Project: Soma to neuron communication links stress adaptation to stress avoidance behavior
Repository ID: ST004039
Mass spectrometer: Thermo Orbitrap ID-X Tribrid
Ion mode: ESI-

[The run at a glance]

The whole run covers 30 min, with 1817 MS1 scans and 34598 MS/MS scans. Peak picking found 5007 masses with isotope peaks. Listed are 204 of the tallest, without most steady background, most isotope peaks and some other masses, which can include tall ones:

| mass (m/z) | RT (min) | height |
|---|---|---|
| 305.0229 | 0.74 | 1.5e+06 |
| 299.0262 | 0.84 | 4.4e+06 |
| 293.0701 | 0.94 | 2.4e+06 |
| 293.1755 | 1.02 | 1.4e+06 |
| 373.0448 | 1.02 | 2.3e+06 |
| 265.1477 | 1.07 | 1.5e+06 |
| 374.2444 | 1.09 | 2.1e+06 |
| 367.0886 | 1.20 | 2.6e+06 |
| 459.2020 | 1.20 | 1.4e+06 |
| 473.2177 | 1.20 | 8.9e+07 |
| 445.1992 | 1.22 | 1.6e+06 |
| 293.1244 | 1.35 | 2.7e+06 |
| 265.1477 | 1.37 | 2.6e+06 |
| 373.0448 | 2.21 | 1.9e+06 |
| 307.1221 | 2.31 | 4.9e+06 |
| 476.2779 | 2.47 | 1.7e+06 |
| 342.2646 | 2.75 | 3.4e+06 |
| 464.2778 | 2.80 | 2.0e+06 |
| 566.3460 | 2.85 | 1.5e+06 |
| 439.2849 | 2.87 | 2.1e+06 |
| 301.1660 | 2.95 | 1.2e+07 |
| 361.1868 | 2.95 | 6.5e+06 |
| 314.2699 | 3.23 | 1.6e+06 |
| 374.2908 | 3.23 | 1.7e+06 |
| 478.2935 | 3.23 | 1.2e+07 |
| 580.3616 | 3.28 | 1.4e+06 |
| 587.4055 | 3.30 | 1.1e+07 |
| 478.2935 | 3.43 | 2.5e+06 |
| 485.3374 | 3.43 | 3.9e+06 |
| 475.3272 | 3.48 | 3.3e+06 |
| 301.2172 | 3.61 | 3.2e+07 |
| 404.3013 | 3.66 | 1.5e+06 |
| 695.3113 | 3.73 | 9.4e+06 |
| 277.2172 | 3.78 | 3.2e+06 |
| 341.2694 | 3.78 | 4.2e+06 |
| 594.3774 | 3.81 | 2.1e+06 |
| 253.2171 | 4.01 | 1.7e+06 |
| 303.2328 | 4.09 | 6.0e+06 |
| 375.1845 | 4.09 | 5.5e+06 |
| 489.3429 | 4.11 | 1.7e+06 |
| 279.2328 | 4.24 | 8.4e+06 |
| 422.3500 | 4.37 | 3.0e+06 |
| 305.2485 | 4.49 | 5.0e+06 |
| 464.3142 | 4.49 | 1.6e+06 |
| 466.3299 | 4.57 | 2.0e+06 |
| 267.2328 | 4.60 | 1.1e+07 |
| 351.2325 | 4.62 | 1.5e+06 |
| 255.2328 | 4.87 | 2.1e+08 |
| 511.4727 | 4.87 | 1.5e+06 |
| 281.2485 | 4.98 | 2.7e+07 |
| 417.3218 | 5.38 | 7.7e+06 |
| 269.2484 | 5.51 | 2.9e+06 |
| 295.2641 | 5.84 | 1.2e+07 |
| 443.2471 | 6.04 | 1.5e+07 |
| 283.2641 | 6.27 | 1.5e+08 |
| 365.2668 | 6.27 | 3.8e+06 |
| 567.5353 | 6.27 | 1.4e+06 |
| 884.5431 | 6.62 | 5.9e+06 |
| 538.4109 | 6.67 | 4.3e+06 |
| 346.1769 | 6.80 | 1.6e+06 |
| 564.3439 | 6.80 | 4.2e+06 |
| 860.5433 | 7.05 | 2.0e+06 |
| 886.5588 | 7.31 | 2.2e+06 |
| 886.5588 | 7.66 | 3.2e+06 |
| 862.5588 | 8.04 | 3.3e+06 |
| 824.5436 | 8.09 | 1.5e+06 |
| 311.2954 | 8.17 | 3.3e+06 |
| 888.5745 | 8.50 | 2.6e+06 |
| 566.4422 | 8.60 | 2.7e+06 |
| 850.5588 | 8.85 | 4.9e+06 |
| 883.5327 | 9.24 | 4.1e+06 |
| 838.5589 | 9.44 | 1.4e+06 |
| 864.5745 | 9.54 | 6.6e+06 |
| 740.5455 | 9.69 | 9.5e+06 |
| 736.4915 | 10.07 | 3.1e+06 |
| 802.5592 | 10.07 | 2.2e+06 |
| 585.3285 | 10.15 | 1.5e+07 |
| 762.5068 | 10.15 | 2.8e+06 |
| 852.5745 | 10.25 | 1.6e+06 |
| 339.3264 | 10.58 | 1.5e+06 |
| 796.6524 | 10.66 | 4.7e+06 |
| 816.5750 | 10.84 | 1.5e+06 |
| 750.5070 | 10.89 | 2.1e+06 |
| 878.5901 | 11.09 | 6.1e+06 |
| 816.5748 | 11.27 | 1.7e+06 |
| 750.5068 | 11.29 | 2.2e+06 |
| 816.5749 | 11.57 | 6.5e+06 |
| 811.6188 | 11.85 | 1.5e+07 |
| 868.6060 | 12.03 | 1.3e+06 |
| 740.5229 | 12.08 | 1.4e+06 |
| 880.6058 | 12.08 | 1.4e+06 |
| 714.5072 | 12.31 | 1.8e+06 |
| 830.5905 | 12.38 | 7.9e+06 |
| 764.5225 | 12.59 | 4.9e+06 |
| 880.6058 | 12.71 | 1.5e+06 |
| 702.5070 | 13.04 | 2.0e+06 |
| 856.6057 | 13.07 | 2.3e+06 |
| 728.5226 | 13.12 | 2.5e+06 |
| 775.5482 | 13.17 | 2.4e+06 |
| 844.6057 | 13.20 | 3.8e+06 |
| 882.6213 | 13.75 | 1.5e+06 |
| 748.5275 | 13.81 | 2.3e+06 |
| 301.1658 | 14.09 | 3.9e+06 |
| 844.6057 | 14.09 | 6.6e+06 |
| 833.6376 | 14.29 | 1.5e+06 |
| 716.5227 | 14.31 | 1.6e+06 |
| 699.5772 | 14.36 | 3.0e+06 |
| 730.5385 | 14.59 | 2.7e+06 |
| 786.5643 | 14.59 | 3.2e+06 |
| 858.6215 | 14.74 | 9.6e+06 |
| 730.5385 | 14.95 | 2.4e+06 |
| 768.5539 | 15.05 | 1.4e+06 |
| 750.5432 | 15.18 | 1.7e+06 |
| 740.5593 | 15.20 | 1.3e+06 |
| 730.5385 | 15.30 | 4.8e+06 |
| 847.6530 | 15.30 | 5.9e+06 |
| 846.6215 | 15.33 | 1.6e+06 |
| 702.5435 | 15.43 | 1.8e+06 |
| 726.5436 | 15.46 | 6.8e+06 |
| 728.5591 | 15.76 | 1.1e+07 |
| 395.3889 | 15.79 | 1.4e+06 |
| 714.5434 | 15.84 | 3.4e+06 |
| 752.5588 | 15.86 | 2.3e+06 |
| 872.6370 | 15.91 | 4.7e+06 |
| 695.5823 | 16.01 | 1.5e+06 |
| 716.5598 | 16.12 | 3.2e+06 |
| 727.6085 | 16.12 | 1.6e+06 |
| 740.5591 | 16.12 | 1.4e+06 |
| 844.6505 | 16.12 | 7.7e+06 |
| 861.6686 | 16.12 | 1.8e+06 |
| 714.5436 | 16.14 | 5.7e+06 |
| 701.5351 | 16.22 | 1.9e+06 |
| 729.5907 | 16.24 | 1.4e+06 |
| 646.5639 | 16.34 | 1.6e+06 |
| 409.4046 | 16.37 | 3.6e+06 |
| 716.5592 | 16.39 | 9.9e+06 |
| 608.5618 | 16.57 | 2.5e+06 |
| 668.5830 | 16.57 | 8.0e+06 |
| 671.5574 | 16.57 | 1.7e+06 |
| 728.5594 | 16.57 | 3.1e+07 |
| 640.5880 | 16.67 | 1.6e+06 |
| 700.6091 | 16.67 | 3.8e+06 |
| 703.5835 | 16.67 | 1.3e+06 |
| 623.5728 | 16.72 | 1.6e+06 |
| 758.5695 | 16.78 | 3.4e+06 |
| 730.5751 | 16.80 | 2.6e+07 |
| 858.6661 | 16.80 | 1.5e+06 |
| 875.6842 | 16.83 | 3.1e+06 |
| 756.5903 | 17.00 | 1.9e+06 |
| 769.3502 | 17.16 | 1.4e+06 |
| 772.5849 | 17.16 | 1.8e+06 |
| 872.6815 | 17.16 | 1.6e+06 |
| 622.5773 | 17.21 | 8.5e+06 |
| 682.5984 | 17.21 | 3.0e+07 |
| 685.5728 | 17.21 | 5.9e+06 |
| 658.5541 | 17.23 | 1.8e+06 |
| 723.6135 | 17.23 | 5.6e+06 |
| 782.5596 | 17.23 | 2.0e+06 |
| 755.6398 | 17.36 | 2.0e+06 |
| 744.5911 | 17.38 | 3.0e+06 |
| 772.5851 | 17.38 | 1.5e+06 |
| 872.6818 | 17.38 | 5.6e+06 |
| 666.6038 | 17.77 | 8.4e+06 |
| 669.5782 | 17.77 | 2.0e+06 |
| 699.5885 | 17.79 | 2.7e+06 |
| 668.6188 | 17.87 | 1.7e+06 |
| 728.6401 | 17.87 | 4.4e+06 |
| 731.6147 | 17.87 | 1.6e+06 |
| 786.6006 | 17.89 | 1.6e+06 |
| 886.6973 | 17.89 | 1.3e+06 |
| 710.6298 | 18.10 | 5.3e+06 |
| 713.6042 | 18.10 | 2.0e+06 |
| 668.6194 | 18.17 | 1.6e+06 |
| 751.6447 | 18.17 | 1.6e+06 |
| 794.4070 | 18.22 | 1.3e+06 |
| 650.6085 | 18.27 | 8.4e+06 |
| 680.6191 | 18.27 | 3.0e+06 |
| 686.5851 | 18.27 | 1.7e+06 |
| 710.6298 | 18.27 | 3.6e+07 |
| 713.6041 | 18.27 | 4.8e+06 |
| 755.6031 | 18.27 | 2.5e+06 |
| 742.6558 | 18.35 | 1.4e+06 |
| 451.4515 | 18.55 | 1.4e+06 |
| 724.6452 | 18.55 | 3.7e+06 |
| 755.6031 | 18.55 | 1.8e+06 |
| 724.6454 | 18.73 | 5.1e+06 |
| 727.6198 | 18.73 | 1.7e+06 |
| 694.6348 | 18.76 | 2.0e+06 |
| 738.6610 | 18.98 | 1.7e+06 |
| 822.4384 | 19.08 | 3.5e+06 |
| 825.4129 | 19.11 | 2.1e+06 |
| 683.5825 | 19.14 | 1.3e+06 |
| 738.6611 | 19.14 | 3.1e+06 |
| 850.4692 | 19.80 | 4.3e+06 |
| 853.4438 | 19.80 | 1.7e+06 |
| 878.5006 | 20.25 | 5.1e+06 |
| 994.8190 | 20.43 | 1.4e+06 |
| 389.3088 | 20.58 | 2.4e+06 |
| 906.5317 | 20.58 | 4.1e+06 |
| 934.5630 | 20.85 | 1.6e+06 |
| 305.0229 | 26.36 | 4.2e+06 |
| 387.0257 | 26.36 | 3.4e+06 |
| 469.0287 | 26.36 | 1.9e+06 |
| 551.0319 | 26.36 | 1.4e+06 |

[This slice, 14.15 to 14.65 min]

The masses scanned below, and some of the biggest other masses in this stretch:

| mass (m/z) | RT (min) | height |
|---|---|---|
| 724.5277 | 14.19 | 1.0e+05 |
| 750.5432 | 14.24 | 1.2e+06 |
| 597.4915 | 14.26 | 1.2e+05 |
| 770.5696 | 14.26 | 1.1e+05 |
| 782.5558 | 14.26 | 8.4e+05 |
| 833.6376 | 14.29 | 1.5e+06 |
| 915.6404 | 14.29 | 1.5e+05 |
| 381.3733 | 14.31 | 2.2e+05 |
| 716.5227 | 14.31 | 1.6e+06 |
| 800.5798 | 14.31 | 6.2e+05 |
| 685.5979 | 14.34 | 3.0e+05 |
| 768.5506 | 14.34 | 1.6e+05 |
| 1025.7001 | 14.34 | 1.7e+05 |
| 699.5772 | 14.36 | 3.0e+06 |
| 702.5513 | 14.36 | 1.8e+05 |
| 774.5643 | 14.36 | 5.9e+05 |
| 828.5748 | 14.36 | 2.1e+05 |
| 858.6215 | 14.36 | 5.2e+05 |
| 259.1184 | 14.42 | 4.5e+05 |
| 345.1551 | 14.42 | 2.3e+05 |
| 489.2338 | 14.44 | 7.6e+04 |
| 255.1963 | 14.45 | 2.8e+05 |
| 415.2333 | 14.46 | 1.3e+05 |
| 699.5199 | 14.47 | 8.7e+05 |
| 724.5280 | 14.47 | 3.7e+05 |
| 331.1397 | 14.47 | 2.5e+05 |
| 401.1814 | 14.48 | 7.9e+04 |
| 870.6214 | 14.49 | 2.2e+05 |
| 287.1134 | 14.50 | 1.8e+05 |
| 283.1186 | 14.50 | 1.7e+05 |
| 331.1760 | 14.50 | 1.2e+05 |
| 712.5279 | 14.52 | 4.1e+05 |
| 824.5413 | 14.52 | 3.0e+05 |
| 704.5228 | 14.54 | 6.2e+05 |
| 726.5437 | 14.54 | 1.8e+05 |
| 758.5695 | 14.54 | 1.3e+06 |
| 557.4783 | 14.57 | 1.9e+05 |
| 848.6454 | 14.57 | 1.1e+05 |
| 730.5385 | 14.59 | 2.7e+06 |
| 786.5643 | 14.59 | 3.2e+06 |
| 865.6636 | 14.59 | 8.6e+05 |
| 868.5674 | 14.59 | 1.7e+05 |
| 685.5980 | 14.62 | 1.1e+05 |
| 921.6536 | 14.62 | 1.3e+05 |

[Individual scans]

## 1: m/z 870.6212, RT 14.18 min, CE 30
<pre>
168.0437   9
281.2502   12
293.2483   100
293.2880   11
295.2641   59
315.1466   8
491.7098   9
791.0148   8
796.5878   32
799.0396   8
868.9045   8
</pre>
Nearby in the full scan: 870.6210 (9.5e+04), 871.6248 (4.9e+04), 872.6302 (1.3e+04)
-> Lipid: PC 19:1_19:2 (C46H86NO8P, [M+CH3COO]-).
Peaks: 168.0437 C4H11NO4P-; 293.2483 C19H33O2-; 295.2641 C19H35O2-; 796.5878 C45H83NO8P- (C3H6O2 lost)

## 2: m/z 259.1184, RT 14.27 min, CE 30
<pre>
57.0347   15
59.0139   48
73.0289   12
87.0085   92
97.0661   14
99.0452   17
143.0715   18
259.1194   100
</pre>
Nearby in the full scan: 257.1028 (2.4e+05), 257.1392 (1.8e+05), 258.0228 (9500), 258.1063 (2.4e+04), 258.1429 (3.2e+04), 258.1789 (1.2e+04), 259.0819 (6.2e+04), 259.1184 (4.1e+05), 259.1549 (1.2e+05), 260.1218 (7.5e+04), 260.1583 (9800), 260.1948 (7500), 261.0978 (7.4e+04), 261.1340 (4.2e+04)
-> Ion formula C12H19O6-; adduct and structure open.
Peaks: 57.0347 C3H5O-; 59.0139 C2H3O2-; 73.0289 C3H5O2-; 87.0085 C3H3O3-; 97.0661 C6H9O-; 99.0452 C5H7O2-; 143.0715 C7H11O3-; 259.1194 C12H19O6- (precursor)

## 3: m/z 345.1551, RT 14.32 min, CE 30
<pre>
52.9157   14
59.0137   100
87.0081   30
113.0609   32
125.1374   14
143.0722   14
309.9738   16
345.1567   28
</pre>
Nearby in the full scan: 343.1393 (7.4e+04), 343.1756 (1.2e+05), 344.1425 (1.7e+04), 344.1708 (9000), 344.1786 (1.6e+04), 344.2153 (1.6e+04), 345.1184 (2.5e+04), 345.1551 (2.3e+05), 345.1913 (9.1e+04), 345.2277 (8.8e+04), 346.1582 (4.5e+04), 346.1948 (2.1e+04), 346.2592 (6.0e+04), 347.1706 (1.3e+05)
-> Ion formula C16H25O8-; adduct and structure open.
Peaks: 59.0137 C2H3O2-; 87.0081 C3H3O3-; 113.0609 C6H9O2-; 143.0722 C7H11O3-; 345.1567 C16H25O8- (precursor)

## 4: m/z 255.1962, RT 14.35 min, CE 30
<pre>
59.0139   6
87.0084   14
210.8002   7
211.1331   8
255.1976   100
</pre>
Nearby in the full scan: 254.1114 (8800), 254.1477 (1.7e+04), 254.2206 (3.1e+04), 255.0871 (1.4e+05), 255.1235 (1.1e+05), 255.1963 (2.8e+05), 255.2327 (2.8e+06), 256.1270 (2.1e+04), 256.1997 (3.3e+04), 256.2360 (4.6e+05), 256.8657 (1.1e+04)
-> Ion formula C15H27O3-; adduct and structure open.
Peaks: 59.0139 C2H3O2-; 87.0084 C3H3O3-; 211.1331 C12H19O3- (C3H8 lost); 255.1976 C15H27O3- (precursor)

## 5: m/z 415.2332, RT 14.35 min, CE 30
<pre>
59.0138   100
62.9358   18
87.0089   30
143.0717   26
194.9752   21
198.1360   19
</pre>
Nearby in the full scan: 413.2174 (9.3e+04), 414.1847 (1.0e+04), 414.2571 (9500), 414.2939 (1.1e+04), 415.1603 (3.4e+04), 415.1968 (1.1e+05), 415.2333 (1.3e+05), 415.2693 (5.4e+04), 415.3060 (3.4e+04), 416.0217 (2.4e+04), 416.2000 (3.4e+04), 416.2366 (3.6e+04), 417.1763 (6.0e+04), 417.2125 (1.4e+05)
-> Ion formula C21H35O8-; adduct and structure open.
Peaks: 59.0138 C2H3O2-; 87.0089 C3H3O3-; 143.0717 C7H11O3-

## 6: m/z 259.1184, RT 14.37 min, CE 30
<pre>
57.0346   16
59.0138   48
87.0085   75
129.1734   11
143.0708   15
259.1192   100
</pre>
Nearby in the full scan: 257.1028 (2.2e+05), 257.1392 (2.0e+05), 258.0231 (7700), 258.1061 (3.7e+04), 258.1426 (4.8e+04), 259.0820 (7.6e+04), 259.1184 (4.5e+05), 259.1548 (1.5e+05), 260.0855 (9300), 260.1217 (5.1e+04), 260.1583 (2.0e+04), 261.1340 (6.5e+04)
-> Ion formula C12H19O6-; adduct and structure open.
Peaks: 57.0346 C3H5O-; 59.0138 C2H3O2-; 87.0085 C3H3O3-; 143.0708 C7H11O3-; 259.1192 C12H19O6- (precursor)

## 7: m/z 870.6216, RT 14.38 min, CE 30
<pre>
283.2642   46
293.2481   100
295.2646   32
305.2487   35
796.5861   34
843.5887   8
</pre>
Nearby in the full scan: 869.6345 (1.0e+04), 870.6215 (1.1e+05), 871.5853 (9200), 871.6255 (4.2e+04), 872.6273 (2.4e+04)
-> Level 3: PC 38:3 | C46H86NO8P | [M+CH3COO]-.
Peaks: 283.2642 C18H35O2-; 293.2481 C19H33O2-; 295.2646 C19H35O2-; 305.2487 C20H33O2-; 796.5861 C45H83NO8P- (C3H6O2 lost)

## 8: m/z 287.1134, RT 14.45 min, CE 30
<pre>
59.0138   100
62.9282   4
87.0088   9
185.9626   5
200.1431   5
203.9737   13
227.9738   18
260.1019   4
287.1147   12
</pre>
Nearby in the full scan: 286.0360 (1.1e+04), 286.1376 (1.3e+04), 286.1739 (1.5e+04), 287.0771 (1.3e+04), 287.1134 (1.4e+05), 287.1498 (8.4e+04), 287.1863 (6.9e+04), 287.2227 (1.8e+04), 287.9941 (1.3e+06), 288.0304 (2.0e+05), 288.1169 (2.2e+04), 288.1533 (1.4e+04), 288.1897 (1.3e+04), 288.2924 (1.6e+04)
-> Ion formula probably C13H19O7-. The spectrum may be mixed.
Peaks: 59.0138 C2H3O2-; 87.0088 C3H3O3-; 287.1147 C13H19O7- (precursor)

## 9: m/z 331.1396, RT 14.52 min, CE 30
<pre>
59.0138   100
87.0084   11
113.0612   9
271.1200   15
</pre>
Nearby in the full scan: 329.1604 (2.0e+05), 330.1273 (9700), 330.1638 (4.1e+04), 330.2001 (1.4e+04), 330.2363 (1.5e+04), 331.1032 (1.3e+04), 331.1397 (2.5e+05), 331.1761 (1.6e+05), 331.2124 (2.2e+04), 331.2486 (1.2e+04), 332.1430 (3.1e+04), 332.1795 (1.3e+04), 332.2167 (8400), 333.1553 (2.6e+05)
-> Ion formula C15H23O8-; adduct and structure open.
Peaks: 59.0138 C2H3O2-; 87.0084 C3H3O3-; 113.0612 C6H9O2-

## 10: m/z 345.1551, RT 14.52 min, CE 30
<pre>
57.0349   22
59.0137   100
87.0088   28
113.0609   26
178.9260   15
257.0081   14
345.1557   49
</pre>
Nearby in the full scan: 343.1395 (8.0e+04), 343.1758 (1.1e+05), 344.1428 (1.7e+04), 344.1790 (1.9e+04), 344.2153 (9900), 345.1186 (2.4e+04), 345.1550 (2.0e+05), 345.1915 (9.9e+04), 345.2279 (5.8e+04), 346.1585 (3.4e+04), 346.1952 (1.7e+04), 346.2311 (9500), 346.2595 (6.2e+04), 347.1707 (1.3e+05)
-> Ion formula C16H25O8-; adduct and structure open.
Peaks: 57.0349 C3H5O-; 59.0137 C2H3O2-; 87.0088 C3H3O3-; 113.0609 C6H9O2-; 345.1557 C16H25O8- (precursor)

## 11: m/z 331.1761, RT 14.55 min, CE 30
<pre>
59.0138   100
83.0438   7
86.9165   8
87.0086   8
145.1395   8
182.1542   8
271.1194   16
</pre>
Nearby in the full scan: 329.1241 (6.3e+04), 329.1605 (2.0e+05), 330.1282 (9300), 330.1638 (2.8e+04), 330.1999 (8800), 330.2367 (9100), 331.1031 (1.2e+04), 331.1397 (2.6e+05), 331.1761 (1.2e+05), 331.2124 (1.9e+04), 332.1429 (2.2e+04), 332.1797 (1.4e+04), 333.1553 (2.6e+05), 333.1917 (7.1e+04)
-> Ion formula C16H27O7-; adduct and structure open.
Peaks: 59.0138 C2H3O2-; 87.0086 C3H3O3-; 271.1194 C13H19O6- (C3H8O lost)

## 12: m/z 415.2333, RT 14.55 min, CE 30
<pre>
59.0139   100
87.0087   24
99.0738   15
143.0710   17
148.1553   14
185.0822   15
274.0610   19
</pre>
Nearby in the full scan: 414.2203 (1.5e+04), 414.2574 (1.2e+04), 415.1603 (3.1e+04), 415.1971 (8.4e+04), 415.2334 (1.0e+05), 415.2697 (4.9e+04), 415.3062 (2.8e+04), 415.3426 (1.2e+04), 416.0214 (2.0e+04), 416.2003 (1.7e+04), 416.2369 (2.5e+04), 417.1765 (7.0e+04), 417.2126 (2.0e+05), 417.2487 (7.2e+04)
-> Ion formula C21H35O8-; adduct and structure open.
Peaks: 59.0139 C2H3O2-; 87.0087 C3H3O3-; 143.0710 C7H11O3-; 185.0822 C9H13O4-

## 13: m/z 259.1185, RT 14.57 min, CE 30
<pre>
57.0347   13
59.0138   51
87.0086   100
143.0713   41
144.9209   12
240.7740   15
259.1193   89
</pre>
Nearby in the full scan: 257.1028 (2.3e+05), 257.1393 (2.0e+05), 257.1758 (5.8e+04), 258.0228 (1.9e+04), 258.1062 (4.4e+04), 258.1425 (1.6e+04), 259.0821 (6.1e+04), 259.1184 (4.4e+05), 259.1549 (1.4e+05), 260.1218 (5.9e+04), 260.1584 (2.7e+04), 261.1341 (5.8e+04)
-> Ion formula C12H19O6-; adduct and structure open.
Peaks: 57.0347 C3H5O-; 59.0138 C2H3O2-; 87.0086 C3H3O3-; 143.0713 C7H11O3-; 259.1193 C12H19O6- (precursor)

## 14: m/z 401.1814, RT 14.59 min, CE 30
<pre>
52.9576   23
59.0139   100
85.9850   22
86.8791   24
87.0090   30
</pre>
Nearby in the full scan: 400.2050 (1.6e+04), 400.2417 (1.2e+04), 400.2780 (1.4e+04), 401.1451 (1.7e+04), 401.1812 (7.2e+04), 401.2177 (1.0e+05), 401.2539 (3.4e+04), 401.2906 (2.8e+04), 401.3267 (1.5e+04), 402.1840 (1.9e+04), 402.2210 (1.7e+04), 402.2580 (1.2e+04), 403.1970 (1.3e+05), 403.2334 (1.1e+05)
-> Ion formula probably C19H29O9-. This scan alone may not settle the call. The spectrum may be mixed.
Peaks: 59.0139 C2H3O2-; 87.0090 C3H3O3-

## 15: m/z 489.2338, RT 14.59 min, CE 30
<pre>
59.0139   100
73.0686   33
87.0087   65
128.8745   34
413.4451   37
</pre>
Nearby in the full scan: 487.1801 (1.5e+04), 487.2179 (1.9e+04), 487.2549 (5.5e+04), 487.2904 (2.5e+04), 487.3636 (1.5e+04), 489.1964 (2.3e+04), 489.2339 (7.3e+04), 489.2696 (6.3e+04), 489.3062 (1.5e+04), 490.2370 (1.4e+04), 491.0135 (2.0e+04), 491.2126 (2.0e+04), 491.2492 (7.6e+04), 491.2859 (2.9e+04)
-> Ion formula probably C23H37O11-. This scan alone may not settle the call. The spectrum may be mixed.
Peaks: 59.0139 C2H3O2-; 87.0087 C3H3O3-

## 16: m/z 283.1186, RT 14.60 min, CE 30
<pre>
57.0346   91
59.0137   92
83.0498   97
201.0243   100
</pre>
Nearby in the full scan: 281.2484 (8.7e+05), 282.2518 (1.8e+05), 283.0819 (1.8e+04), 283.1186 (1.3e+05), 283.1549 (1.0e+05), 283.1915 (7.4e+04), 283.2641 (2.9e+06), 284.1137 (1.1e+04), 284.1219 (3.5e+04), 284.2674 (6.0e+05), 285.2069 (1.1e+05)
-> Ion formula probably C14H19O6-. The spectrum may be mixed.
Peaks: 57.0346 C3H5O-; 59.0137 C2H3O2-; 83.0498 C5H7O-

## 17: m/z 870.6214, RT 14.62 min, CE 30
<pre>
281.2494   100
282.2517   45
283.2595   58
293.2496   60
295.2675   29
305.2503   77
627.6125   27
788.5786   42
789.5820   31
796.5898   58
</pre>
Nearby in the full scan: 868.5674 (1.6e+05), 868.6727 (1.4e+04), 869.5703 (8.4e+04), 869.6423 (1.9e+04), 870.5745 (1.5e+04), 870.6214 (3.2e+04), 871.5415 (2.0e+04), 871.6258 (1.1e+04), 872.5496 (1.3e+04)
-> Likely formula C46H86NO8P ([M+CH3COO]-, ion C48H89NO10P-).

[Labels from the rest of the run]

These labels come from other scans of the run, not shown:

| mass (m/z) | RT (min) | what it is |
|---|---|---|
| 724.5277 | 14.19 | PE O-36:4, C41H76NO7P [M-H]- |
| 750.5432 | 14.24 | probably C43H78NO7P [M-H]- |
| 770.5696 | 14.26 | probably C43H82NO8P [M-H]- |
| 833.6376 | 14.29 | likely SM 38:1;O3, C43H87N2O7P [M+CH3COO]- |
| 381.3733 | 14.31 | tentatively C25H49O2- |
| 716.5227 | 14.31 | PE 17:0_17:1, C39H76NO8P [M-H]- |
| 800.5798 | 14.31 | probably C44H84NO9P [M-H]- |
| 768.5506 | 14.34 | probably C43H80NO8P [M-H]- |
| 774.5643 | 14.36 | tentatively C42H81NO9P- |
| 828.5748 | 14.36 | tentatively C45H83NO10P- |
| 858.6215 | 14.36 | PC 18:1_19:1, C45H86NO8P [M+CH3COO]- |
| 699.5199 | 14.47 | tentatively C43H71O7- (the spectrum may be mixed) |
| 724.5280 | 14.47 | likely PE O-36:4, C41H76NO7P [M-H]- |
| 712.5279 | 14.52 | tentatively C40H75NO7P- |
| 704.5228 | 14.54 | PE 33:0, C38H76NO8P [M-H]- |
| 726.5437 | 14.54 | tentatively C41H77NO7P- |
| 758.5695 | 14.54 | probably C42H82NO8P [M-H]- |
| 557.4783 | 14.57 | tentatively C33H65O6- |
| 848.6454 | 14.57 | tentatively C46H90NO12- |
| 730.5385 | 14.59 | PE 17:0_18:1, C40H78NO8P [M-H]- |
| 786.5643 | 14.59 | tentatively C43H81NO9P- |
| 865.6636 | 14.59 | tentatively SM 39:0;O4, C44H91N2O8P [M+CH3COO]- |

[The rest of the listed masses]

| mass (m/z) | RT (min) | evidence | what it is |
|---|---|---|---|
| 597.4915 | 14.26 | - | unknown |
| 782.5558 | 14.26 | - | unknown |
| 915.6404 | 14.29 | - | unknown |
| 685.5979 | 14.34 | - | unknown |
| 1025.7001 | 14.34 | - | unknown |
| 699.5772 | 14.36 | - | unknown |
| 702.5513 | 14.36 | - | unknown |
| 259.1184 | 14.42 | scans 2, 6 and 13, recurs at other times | C12H19O6- (perhaps background, or a peak's tail) |
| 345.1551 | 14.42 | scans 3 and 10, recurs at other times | C16H25O8- (perhaps background, or a peak's tail) |
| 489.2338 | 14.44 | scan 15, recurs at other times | tentatively C23H37O11- (the spectrum may be mixed) (perhaps background, or a peak's tail) |
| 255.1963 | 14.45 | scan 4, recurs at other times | C15H27O3- (perhaps background, or a peak's tail) |
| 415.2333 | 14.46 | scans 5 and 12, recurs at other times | C21H35O8- (perhaps background, or a peak's tail) |
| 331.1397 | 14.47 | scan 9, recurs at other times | C15H23O8- (perhaps background, or a peak's tail) |
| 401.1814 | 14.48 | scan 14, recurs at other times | tentatively C19H29O9- (the spectrum may be mixed) (perhaps background, or a peak's tail) |
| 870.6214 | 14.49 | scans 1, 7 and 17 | PC 19:1_19:2, C46H86NO8P [M+CH3COO]- |
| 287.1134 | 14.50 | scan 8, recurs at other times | tentatively C13H19O7- (the spectrum may be mixed) (perhaps background, or a peak's tail) |
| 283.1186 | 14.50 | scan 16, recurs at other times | tentatively C14H19O6- (the spectrum may be mixed) (perhaps background, or a peak's tail) |
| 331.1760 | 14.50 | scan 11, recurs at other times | C16H27O7- (perhaps background, or a peak's tail) |
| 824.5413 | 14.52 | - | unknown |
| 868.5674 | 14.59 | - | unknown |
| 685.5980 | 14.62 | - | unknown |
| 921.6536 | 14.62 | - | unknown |